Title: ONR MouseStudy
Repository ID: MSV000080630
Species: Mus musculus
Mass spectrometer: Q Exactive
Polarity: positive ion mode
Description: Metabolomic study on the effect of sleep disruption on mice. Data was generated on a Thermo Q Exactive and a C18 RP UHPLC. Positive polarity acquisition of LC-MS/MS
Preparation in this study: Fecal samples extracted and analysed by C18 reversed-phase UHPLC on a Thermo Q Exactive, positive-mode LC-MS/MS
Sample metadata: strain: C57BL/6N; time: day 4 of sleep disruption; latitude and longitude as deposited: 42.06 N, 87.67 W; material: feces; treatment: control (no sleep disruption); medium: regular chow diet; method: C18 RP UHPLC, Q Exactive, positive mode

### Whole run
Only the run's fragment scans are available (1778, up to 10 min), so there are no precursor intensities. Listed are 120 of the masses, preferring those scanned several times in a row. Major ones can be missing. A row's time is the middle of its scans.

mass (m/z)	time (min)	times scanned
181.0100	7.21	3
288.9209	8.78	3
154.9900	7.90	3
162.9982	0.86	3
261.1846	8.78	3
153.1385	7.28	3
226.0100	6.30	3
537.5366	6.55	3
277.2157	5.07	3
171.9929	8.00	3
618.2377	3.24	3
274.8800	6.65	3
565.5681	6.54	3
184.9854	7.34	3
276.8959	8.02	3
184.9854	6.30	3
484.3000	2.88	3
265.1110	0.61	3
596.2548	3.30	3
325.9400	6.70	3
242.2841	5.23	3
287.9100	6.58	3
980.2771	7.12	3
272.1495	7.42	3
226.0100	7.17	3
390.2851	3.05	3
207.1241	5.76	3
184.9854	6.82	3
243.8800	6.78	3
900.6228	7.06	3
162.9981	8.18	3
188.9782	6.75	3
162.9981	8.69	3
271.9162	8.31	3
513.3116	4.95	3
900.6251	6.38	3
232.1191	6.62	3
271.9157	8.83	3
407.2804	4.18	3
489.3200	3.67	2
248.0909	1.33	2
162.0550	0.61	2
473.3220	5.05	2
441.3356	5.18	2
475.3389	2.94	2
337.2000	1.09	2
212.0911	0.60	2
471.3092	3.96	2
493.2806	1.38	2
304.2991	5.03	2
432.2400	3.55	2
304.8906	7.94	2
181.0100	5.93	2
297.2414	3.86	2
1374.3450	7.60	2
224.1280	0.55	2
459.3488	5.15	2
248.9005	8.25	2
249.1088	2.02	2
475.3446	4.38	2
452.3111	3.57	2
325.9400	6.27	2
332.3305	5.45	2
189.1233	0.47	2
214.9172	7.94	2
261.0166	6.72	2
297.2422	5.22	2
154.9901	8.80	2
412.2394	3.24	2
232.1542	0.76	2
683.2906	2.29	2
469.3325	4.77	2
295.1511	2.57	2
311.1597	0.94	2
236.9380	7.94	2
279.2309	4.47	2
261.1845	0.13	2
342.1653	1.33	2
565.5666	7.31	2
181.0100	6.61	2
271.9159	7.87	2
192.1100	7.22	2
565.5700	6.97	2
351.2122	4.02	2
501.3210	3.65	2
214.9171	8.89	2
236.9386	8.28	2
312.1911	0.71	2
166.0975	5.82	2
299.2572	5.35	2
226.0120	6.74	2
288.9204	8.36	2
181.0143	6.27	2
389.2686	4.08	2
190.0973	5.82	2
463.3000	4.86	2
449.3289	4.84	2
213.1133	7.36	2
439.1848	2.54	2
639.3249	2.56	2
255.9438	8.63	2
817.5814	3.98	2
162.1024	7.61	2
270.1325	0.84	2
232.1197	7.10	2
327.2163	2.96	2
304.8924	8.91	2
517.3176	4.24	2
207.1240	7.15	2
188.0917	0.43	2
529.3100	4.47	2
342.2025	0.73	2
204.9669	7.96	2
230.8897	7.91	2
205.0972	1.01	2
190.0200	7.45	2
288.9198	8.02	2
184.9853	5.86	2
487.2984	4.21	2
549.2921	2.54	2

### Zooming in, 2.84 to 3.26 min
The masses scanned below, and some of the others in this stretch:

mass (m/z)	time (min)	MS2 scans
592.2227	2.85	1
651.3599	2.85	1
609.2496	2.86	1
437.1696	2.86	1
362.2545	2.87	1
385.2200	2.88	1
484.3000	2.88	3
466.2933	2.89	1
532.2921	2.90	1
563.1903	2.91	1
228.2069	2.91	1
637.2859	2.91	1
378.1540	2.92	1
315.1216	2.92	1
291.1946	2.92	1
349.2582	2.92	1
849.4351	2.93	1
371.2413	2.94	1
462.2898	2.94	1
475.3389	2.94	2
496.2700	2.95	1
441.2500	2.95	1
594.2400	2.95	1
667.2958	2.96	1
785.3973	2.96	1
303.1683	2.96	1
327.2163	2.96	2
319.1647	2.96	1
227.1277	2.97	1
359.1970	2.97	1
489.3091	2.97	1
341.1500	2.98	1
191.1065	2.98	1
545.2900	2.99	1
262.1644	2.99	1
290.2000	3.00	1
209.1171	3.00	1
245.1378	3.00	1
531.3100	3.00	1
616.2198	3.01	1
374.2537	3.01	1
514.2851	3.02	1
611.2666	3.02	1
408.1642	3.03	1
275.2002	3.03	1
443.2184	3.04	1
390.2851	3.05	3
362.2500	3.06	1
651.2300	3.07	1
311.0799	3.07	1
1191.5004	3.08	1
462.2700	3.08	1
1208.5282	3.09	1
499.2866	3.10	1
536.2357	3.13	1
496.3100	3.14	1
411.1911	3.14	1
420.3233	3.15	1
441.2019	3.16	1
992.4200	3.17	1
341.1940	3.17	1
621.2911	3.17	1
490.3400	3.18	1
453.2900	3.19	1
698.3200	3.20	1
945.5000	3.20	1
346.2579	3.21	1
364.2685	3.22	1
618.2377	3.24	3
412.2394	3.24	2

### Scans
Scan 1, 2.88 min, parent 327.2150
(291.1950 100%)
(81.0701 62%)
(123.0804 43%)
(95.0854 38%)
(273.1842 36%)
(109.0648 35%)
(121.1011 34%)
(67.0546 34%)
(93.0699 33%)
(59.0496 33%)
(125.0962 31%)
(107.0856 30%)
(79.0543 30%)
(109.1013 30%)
The ion is best explained as C18H31O5+.
Fragment ions: 59.0496 C3H7O+; 67.0546 C5H7+; 79.0543 C6H7+; 81.0701 C6H9+; 93.0699 C7H9+; 95.0854 C7H11+; 107.0856 C8H11+; 109.0648 C7H9O+; 109.1013 C8H13+; 123.0804 C8H11O+; 125.0962 C8H13O+; 273.1842 C18H25O2+ (3 H2O lost); 291.1950 C18H27O3+ (2 H2O lost)

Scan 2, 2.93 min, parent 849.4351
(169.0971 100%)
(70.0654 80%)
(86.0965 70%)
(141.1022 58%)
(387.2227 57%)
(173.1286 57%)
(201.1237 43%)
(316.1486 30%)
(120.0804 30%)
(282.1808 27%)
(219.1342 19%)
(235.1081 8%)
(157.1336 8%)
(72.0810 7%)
Ion C39H61N8O13+, likely [M+H]+ of C39H60N8O13; structure open. Confidence 0.94. Likely class: Polypeptides.
Fragment ions: 70.0654 C4H8N+; 72.0810 C4H10N+; 86.0965 C5H12N+; 120.0804 C8H10N+; 141.1022 C7H13N2O+; 157.1336 C8H17N2O+; 169.0971 C8H13N2O2+; 173.1286 C8H17N2O2+; 201.1237 C9H17N2O3+; 235.1081 C12H15N2O3+; 282.1808 C14H24N3O3+

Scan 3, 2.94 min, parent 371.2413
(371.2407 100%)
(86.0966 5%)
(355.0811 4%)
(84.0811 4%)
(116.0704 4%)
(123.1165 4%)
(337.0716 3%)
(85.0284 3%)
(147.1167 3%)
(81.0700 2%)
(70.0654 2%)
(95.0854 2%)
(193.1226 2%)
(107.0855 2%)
Low-mass fragments fit 147.1167 C11H15+, 123.1165 C9H15+, 116.0704 C5H10NO2+, 107.0855 C8H11+, 95.0854 C7H11+, 86.0966 C5H12N+, 85.0284 C4H5O2+, 84.0811 C5H10N+, 81.0700 C6H9+, 70.0654 C4H8N+. No confident formula. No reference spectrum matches.

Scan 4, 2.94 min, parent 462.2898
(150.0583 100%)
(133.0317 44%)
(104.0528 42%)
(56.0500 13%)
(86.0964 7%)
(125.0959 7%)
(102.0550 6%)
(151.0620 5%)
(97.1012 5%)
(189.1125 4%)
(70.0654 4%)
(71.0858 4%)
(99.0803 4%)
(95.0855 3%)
Ion formula probably C23H44NO6S+. Confidence 0.72.
Fragment ions: 56.0500 C3H6N+; 70.0654 C4H8N+; 86.0964 C5H12N+; 97.1012 C7H13+; 102.0550 C4H8NO2+; 104.0528 C4H10NS+; 125.0959 C8H13O+; 133.0317 C5H9O2S+; 150.0583 C5H12NO2S+; 189.1125 C9H17O4+

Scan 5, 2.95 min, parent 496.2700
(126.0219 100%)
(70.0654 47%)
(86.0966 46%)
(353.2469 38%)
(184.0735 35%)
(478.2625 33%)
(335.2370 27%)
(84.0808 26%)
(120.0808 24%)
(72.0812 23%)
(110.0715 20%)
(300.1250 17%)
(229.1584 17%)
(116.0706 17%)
[M+H]+ of C26H41NO6S; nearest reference CC(CCC(=O)NCCS(=O)(=O)O)C1CCC2C3C=CC4CC(=O)CCC4(C)C3CC(O)C12C, or a close isomer.
Fragment ions: 70.0654 C4H8N+; 86.0966 C5H12N+; 126.0219 C2H8NO3S+; 229.1584 C16H21O+; 335.2370 C24H31O+; 353.2469 C24H33O2+; 478.2625 C26H40NO5S+ (H2O lost)

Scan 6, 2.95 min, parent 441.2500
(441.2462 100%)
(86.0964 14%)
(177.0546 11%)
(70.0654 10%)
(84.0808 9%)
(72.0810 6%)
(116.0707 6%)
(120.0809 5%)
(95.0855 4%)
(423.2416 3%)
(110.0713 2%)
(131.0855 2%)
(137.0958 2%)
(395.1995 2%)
Mass differences fit H2O to 423.2416. Low-mass fragments fit 131.0855 C10H11+, 120.0809 C8H10N+, 116.0707 C5H10NO2+, 95.0855 C7H11+, 86.0964 C5H12N+, 84.0808 C5H10N+, 72.0810 C4H10N+, 70.0654 C4H8N+. Candidate ion formulas, none certain: C24H33N4O4+, score 0.26. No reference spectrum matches.

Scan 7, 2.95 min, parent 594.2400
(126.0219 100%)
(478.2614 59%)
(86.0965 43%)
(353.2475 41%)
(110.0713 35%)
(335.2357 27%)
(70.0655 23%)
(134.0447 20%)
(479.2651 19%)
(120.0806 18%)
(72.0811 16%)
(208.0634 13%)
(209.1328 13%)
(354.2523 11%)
Ion C26H44NO10S2+, likely [M+H]+ of C26H43NO10S2; structure open. This scan alone may not settle the call. Confidence 0.72.
Fragment ions: 70.0655 C4H8N+; 72.0811 C4H10N+; 86.0965 C5H12N+; 120.0806 C8H10N+; 126.0219 C2H8NO3S+; 134.0447 C4H8NO4+; 208.0634 C7H14NO4S+; 209.1328 C16H17+; 335.2357 C24H31O+; 353.2475 C24H33O2+; 478.2614 C22H40NO10+

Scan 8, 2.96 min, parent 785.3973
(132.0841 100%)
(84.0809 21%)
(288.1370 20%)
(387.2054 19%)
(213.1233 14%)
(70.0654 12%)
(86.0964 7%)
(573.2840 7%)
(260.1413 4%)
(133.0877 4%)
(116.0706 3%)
Ion C38H57N8O8S+, likely [M+H]+ of C38H56N8O8S; structure open. Confidence 0.78.
Ranked candidates for C38H56N8O8S [M+H]+: CSCCC(C(=O)NC(CCC(N)=O)C(=O)NC(C(=O)NC(Cc1c[nH]c2ccccc12)C(=O)N1CCCC1C(=O)N1CCCC1C(=O)O)C(C)C)N(C)C (in silico) 0.10; not listed 0.90
Fragment ions: 70.0654 C4H8N+; 84.0809 C5H10N+; 86.0964 C5H12N+; 132.0841 C6H14NS+

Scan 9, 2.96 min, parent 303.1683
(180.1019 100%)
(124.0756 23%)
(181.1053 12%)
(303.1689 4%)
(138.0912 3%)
Ion formula probably C17H23N2O3+. Confidence 0.53.
Fragment ions: 124.0756 C7H10NO+; 180.1019 C10H14NO2+; 303.1689 precursor

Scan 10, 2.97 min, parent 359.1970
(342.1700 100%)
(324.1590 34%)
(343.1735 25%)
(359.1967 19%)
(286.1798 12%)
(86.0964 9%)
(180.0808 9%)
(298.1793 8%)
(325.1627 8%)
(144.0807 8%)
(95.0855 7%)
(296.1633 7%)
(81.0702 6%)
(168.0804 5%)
Ion C20H27N2O4+, likely [M+H]+ of C20H26N2O4; structure open. Confidence 0.87.
Ranked candidates for C20H26N2O4 [M+H]+: O=C(O)CCCCCCCC1NC(C(=O)O)Cc2c1[nH]c1ccccc21 (in silico) 0.17; not listed 0.83
Fragment ions: 81.0702 C6H9+; 86.0964 C5H12N+; 95.0855 C7H11+; 144.0807 C10H10N+; 168.0804 C12H10N+; 180.0808 C13H10N+; 286.1798 C18H24NO2+ (C2H3NO2 lost); 296.1633 C19H22NO2+ (CH5NO2 lost); 298.1793 C19H24NO2+ (CH3NO2 lost); 324.1590 C20H22NO3+ (H2O + NH3 lost); 342.1700 C20H24NO4+ (NH3 lost); 359.1967 precursor

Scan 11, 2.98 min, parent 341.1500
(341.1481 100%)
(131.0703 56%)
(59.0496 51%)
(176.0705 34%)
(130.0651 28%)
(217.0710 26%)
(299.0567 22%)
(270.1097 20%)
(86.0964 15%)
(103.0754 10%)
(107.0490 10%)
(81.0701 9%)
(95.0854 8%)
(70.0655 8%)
Low-mass fragments fit 130.0651 C9H8N+, 95.0854 C7H11+, 86.0964 C5H12N+, 81.0701 C6H9+, 70.0655 C4H8N+, 59.0496 C3H7O+. No confident formula. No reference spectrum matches.

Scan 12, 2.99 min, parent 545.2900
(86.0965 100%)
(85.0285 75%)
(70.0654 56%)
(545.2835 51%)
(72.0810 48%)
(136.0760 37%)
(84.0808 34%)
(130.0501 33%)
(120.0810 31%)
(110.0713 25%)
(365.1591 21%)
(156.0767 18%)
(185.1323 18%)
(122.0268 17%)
Low-mass fragments fit 130.0501 C5H8NO3+, 120.0810 C8H10N+, 86.0965 C5H12N+, 85.0285 C4H5O2+, 84.0808 C5H10N+, 72.0810 C4H10N+, 70.0654 C4H8N+. No confident formula. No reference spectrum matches.

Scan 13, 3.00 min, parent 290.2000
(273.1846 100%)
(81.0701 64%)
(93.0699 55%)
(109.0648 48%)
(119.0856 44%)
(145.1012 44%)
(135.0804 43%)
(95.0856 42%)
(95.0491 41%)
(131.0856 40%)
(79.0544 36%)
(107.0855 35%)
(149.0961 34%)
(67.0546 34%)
Low-mass fragments fit 95.0856 C7H11+, 81.0701 C6H9+, 79.0544 C6H7+, 67.0546 C5H7+. No confident formula. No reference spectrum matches.

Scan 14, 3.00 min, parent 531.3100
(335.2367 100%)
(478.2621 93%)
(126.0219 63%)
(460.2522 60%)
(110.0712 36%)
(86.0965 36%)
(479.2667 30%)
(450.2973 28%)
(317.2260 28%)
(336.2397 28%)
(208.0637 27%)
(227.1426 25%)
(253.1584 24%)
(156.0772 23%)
[M+NH4]+ of C26H43NO7S; a weak lead is 7-oxo-taurodeoxycholate, CC(CCC(=O)NCCS(=O)(=O)O)C1CCC2C3C(=O)CC4CC(O)CCC4(C)C3CC(O)C12C or something close to it. Confidence 0.51.
Ranked candidates for C26H43NO7S [M+NH4]+: 7-oxo-taurodeoxycholate, CC(CCC(=O)NCCS(=O)(=O)O)C1CCC2C3C(=O)CC4CC(O)CCC4(C)C3CC(O)C12C 0.39; not listed 0.61
Fragment ions: 86.0965 C5H12N+; 126.0219 C2H8NO3S+; 208.0637 C7H14NO4S+; 227.1426 C16H19O+; 450.2973 C26H42O6+•; 460.2522 C26H38NO4S+; 478.2621 C26H40NO5S+ (2 H2O + NH3 lost)

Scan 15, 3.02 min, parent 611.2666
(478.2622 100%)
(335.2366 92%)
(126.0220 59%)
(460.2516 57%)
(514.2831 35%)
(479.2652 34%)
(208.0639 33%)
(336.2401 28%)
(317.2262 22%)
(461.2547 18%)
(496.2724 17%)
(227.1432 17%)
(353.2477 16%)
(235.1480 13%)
Elutes with scan 7, and the two masses fit one molecule, C26H43NO10S2, as [M+H]+ there and [M+NH4]+ here. So this ion is probably C26H47N2O10S2+.
Fragment ions: 126.0220 C2H8NO3S+; 208.0639 C7H14NO4S+; 227.1432 C16H19O+; 460.2516 C22H38NO9+; 514.2831 C26H44NO7S+ (H3NO3S lost)

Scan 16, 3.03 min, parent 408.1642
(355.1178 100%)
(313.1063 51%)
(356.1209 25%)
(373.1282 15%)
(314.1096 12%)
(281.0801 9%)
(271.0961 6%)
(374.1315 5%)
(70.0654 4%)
Tentatively COc1cc(CCC(=O)O)cc(-c2cc(CCC(=O)O)cc(OC)c2O)c1O (C20H22O8, [M+NH4]+). Confidence 0.63. Likely class: Phenylpropanoic acids.
Ranked candidates for C20H22O8 [M+NH4]+: COc1cc(CCC(=O)O)cc(-c2cc(CCC(=O)O)cc(OC)c2O)c1O 0.63; not listed 0.37
Fragment ions: 271.0961 C16H15O4+; 281.0801 C17H13O4+; 313.1063 C18H17O5+; 355.1178 C20H19O6+ (2 H2O + NH3 lost); 373.1282 C20H21O7+ (H2O + NH3 lost)

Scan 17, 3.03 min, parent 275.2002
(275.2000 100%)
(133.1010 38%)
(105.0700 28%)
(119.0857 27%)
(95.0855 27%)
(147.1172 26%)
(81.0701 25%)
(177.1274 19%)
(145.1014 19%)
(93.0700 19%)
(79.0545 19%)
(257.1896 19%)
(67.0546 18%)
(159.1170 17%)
Mass differences fit H2O to 257.1896. Low-mass fragments fit 159.1170 C12H15+, 147.1172 C11H15+, 145.1014 C11H13+, 133.1010 C10H13+, 119.0857 C9H11+, 105.0700 C8H9+, 95.0855 C7H11+, 93.0700 C7H9+, 81.0701 C6H9+, 79.0545 C6H7+, 67.0546 C5H7+. No confident formula. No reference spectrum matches.

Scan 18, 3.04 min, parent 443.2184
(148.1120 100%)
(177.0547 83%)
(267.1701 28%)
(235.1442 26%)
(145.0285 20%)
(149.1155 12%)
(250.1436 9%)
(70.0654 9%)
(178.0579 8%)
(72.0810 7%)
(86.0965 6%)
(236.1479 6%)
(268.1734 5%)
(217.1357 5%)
The ion is C24H31N2O6+. Confidence 0.99. Likely class: Cinnamic acids and derivatives.
Fragment ions: 70.0654 C4H8N+; 72.0810 C4H10N+; 86.0965 C5H12N+; 145.0285 C9H5O2+; 148.1120 C10H14N+; 177.0547 C10H9O3+; 235.1442 C13H19N2O2+; 250.1436 C14H20NO3+; 267.1701 C14H23N2O3+

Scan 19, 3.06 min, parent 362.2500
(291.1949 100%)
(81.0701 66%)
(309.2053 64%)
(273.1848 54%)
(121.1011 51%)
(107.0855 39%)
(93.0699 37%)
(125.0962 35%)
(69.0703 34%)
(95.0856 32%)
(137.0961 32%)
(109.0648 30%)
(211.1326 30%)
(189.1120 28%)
Low-mass fragments fit 107.0855 C8H11+, 95.0856 C7H11+, 93.0699 C7H9+, 81.0701 C6H9+, 69.0703 C5H9+. No confident formula. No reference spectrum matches.

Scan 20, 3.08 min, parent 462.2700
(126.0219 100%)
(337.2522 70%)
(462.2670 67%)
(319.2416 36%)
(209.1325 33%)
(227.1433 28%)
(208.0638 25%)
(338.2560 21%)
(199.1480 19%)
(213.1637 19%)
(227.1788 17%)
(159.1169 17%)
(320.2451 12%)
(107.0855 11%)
Ion formula probably C26H40NO4S+. Confidence 0.64.
Fragment ions: 107.0855 C8H11+; 126.0219 C2H8NO3S+; 159.1169 C12H15+; 199.1480 C15H19+; 208.0638 C7H14NO4S+; 209.1325 C16H17+; 213.1637 C16H21+; 227.1433 C16H19O+; 227.1788 C17H23+; 319.2416 C24H31+; 337.2522 C24H33O+; 462.2670 precursor

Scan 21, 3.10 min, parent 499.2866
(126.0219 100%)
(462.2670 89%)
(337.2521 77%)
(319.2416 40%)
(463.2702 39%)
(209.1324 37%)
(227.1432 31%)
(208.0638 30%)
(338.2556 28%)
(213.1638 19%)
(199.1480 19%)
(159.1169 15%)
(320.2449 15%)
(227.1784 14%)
Low-mass fragments fit 159.1169 C12H15+. No confident formula. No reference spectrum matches.

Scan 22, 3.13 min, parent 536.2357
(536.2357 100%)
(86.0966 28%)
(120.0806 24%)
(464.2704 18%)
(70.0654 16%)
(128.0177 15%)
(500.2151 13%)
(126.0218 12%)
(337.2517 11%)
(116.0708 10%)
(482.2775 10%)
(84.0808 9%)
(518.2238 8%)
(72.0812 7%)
Mass differences fit H2O to 518.2238, 2 H2O to 500.2151. Low-mass fragments fit 120.0806 C8H10N+, 116.0708 C5H10NO2+, 86.0966 C5H12N+, 84.0808 C5H10N+, 72.0812 C4H10N+, 70.0654 C4H8N+. No confident formula. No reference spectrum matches.

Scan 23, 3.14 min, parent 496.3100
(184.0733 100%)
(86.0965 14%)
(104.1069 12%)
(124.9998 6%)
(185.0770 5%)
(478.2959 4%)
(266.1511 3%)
Low-mass fragments fit 104.1069 C5H14NO+, 86.0965 C5H12N+. No confident formula. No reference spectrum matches.

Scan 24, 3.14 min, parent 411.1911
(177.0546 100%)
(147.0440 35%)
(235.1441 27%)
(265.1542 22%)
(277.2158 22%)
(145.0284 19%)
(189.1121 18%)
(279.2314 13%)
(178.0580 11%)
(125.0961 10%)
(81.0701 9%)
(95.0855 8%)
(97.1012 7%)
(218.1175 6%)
[M+H]+ of C23H26N2O5, probably COc1cc(C=CC(=O)NCCCCNC(=O)C=Cc2ccc(O)cc2)ccc1O. Confidence 0.70.
Ranked candidates for C23H26N2O5 [M+H]+: COc1cc(C=CC(=O)NCCCCNC(=O)C=Cc2ccc(O)cc2)ccc1O 0.70; Coumaroyl feruloylputrescine, COc1cc(C=CC(=O)N(CCCCN)C(=O)C=Cc2ccc(O)cc2)ccc1O 0.04; not listed 0.26
Fragment ions: 81.0701 C6H9+; 95.0855 C7H11+; 97.1012 C7H13+; 125.0961 C8H13O+; 145.0284 C9H5O2+; 147.0440 C9H7O2+ coumaroyl acylium; 177.0546 C10H9O3+ feruloyl acylium; 189.1121 C9H17O4+; 218.1175 C13H16NO2+ from *CCCCNC(=O)C=Cc1ccc(O)cc1; 235.1441 C13H19N2O2+ from *NCCCCNC(=O)C=Cc1ccc(O)cc1; 265.1542 C14H21N2O3+

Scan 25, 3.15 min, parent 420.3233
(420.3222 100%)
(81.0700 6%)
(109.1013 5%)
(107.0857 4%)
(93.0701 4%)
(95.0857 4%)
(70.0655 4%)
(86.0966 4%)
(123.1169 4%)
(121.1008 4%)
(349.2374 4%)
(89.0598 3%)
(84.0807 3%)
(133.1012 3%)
Low-mass fragments fit 133.1012 C10H13+, 123.1169 C9H15+, 109.1013 C8H13+, 107.0857 C8H11+, 95.0857 C7H11+, 93.0701 C7H9+, 89.0598 C4H9O2+, 86.0966 C5H12N+, 84.0807 C5H10N+, 81.0700 C6H9+, 70.0655 C4H8N+. No confident formula. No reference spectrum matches.

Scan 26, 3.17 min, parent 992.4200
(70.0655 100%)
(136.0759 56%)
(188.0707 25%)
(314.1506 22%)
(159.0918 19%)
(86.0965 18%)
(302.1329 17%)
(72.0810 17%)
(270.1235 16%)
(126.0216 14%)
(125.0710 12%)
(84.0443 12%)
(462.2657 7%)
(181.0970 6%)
Likely Legumenin, CC(C)C1NC(=O)C2NC(=O)C(Cc3ccc(O)cc3)NC(=O)C3CCCN3C(=O)C3CC(Oc4ccc(cc4)CC(NC1=O)C(=O)NC(C(C)O)C(=O)NC(C(=O)O)Cc1cn2c2ccccc12)C(=O)N3 or a close isomer (C50H57N9O13, [M+H]+). Confidence 0.89.
Ranked candidates for C50H57N9O13 [M+H]+: Legumenin, CC(C)C1NC(=O)C2NC(=O)C(Cc3ccc(O)cc3)NC(=O)C3CCCN3C(=O)C3CC(Oc4ccc(cc4)CC(NC1=O)C(=O)NC(C(C)O)C(=O)NC(C(=O)O)Cc1cn2c2ccccc12)C(=O)N3 0.38; not listed 0.62
Fragment ions: 70.0655 C4H8N+; 72.0810 C4H10N+; 84.0443 C4H6NO+; 86.0965 C5H12N+; 125.0710 C6H9N2O+; 136.0759 C8H10NO+; 159.0918 C10H11N2+; 181.0970 C9H13N2O2+; 188.0707 C11H10NO2+; 270.1235 C15H16N3O2+; 314.1506 C17H20N3O3+

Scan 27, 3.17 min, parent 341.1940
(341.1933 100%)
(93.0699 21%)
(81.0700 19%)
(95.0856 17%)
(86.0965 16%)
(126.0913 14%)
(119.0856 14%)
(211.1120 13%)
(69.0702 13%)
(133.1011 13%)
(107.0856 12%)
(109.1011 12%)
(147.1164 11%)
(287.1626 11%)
Mass differences fit 3 H2O to 287.1626. Low-mass fragments fit 147.1164 C11H15+, 133.1011 C10H13+, 119.0856 C9H11+, 109.1011 C8H13+, 107.0856 C8H11+, 95.0856 C7H11+, 93.0699 C7H9+, 86.0965 C5H12N+, 81.0700 C6H9+, 69.0702 C5H9+. No confident formula. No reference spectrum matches.

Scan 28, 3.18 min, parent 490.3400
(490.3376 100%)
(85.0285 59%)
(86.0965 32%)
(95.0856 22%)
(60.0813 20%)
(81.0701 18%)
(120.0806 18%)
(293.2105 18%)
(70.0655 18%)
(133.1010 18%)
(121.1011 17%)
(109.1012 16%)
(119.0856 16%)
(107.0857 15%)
A weak lead: CAR 18:1;O4, C25H47NO8, [M+H]+. Confidence 0.79.
Fragment ions: 60.0813 C3H10N+; 70.0655 C4H8N+; 81.0701 C6H9+; 85.0285 C4H5O2+; 86.0965 C5H12N+; 95.0856 C7H11+; 107.0857 C8H11+; 109.1012 C8H13+; 119.0856 C9H11+; 120.0806 C8H10N+; 133.1010 C10H13+; 490.3376 precursor

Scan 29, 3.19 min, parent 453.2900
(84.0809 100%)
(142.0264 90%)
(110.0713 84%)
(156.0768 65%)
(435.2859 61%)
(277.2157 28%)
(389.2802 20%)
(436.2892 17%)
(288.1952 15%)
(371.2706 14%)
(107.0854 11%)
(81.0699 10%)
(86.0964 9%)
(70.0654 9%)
Low-mass fragments fit 107.0854 C8H11+, 86.0964 C5H12N+, 84.0809 C5H10N+, 81.0699 C6H9+, 70.0654 C4H8N+. No confident formula. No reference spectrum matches.

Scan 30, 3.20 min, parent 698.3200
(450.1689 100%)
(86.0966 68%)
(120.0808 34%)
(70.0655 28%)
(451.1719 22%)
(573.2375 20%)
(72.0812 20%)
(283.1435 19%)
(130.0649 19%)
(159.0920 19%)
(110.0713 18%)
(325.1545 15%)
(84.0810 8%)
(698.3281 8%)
Ion C35H48N5O8S+, likely [M+H]+ of C35H47N5O8S; structure open. This scan alone may not settle the call. Confidence 0.79.
Fragment ions: 70.0655 C4H8N+; 72.0812 C4H10N+; 84.0810 C5H10N+; 86.0966 C5H12N+; 110.0713 C5H8N3+; 120.0808 C8H10N+; 130.0649 C9H8N+; 159.0920 C10H11N2+; 698.3281 precursor

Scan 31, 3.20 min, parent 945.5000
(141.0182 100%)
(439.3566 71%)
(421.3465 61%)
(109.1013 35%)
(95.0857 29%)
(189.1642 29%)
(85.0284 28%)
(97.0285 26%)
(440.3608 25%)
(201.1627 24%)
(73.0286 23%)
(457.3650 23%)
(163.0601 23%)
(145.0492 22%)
Low-mass fragments fit 109.1013 C8H13+, 95.0857 C7H11+, 85.0284 C4H5O2+, 73.0286 C3H5O2+. No confident formula. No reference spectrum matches.

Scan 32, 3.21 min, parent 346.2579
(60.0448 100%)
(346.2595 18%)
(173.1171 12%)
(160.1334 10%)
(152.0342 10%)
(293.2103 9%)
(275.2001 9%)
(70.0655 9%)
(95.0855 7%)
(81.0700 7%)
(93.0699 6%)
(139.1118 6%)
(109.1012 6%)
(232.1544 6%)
Ion formula probably C18H36NO5+. This scan alone may not settle the call. Confidence 0.88.
Fragment ions: 81.0700 C6H9+; 93.0699 C7H9+; 95.0855 C7H11+; 109.1012 C8H13+; 139.1118 C9H15O+; 160.1334 C8H18NO2+; 173.1171 C9H17O3+; 232.1544 C11H22NO4+; 275.2001 C18H27O2+; 293.2103 C18H29O3+ (2 H2O + NH3 lost); 346.2595 precursor

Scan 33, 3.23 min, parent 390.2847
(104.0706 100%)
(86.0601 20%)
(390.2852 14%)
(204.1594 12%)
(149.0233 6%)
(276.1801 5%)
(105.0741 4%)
Candidate ion formulas, none certain: C20H40NO6+, score 0.78. If C20H40NO6+: fragments: 276.1801 C13H26NO5+, 204.1594 C10H22NO3+, 149.0233 C8H5O3+, 104.0706 C4H10NO2+, 86.0601 C4H8NO+. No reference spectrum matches.

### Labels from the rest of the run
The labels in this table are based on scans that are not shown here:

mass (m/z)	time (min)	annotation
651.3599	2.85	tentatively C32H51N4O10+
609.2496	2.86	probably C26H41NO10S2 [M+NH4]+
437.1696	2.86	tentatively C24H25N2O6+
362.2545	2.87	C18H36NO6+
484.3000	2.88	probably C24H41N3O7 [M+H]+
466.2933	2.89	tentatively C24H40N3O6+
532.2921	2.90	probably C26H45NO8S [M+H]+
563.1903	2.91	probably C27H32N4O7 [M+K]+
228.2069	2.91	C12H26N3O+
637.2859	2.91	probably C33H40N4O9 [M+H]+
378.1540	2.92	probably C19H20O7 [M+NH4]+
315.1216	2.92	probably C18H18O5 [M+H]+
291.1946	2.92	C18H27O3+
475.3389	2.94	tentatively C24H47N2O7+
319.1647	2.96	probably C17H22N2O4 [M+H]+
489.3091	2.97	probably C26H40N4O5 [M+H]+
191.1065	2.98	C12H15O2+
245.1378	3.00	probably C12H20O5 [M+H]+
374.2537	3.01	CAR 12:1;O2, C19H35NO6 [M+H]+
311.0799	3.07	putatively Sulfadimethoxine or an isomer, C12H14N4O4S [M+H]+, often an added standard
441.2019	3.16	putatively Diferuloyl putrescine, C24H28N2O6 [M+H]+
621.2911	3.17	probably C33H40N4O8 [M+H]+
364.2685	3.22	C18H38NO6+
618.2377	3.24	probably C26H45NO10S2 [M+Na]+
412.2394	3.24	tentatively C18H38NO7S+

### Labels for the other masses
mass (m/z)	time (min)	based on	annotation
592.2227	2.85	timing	probably [M+H]+ of the molecule that gives 609.2496 (C26H41NO10S2)
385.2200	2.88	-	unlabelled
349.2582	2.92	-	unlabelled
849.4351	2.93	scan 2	probably C39H60N8O13 [M+H]+
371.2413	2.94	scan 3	unlabelled
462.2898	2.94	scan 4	tentatively C23H44NO6S+
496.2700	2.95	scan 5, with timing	tentatively CC(CCC(=O)NCCS(=O)(=O)O)C1CCC2C3C=CC4CC(=O)CCC4(C)C3CC(O)C12C or an isomer, C26H41NO6S [M+H]+, though it may just be [M+H-H2O]+ of the molecule that gives 531.3100 (tentatively 7-oxo-taurodeoxycholate or an isomer)
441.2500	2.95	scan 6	unlabelled
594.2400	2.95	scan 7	probably C26H43NO10S2 [M+H]+
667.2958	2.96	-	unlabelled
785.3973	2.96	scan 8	probably C38H56N8O8S [M+H]+
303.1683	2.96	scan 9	tentatively C17H23N2O3+
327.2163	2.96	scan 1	C18H31O5+
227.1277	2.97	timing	probably [M+H-H2O]+ of the molecule that gives 245.1378 (C12H20O5)
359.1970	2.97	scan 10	probably C20H26N2O4 [M+H]+
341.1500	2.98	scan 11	unlabelled
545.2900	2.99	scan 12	unlabelled
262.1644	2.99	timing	probably [M+NH4]+ of the molecule that gives 245.1378 (C12H20O5)
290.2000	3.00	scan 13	unlabelled
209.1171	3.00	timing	probably [M+H-2H2O]+ of the molecule that gives 245.1378 (C12H20O5)
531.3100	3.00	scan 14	tentatively 7-oxo-taurodeoxycholate or an isomer, C26H43NO7S [M+NH4]+
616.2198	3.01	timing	probably [M+Na]+ of the molecule that gives 594.2400 (C26H43NO10S2)
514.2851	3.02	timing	probably [M+H]+ of the molecule that gives 531.3100 (tentatively 7-oxo-taurodeoxycholate or an isomer)
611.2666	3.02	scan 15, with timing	probably [M+NH4]+ of the molecule that gives 594.2400 (C26H43NO10S2)
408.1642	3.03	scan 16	tentatively COc1cc(CCC(=O)O)cc(-c2cc(CCC(=O)O)cc(OC)c2O)c1O, C20H22O8 [M+NH4]+
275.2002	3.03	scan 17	unlabelled
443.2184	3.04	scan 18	C24H31N2O6+
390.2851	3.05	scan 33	unlabelled
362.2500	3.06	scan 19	unlabelled
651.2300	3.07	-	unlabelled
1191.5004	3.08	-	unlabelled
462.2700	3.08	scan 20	tentatively C26H40NO4S+
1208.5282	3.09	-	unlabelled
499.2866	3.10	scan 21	unlabelled
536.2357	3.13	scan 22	unlabelled
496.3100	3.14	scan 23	unlabelled
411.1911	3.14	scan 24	likely COc1cc(C=CC(=O)NCCCCNC(=O)C=Cc2ccc(O)cc2)ccc1O, C23H26N2O5 [M+H]+
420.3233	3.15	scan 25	unlabelled
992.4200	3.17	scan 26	likely Legumenin or an isomer, C50H57N9O13 [M+H]+
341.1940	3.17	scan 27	unlabelled
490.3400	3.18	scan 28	tentatively CAR 18:1;O4, C25H47NO8 [M+H]+
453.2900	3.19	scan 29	unlabelled
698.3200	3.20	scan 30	probably C35H47N5O8S [M+H]+
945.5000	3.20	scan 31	unlabelled
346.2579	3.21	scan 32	tentatively C18H36NO5+

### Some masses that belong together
- At 2.86 min, 2 masses probably come from one molecule, C26H41NO10S2: 609.2496 [M+NH4]+ and 592.2227 [M+H]+.
- At 2.95 min, 3 masses probably come from one molecule, C26H43NO10S2: 594.2400 [M+H]+, 616.2198 [M+Na]+ and 611.2666 [M+NH4]+.
- At 3.00 min, 4 masses probably come from one molecule, C12H20O5: 245.1378 [M+H]+, 262.1644 [M+NH4]+, 227.1277 [M+H-H2O]+ and 209.1171 [M+H-2H2O]+.
- At 3.00 min, 2 masses probably come from one molecule, tentatively 7-oxo-taurodeoxycholate or an isomer (C26H43NO7S): 531.3100 [M+NH4]+ and 514.2851 [M+H]+.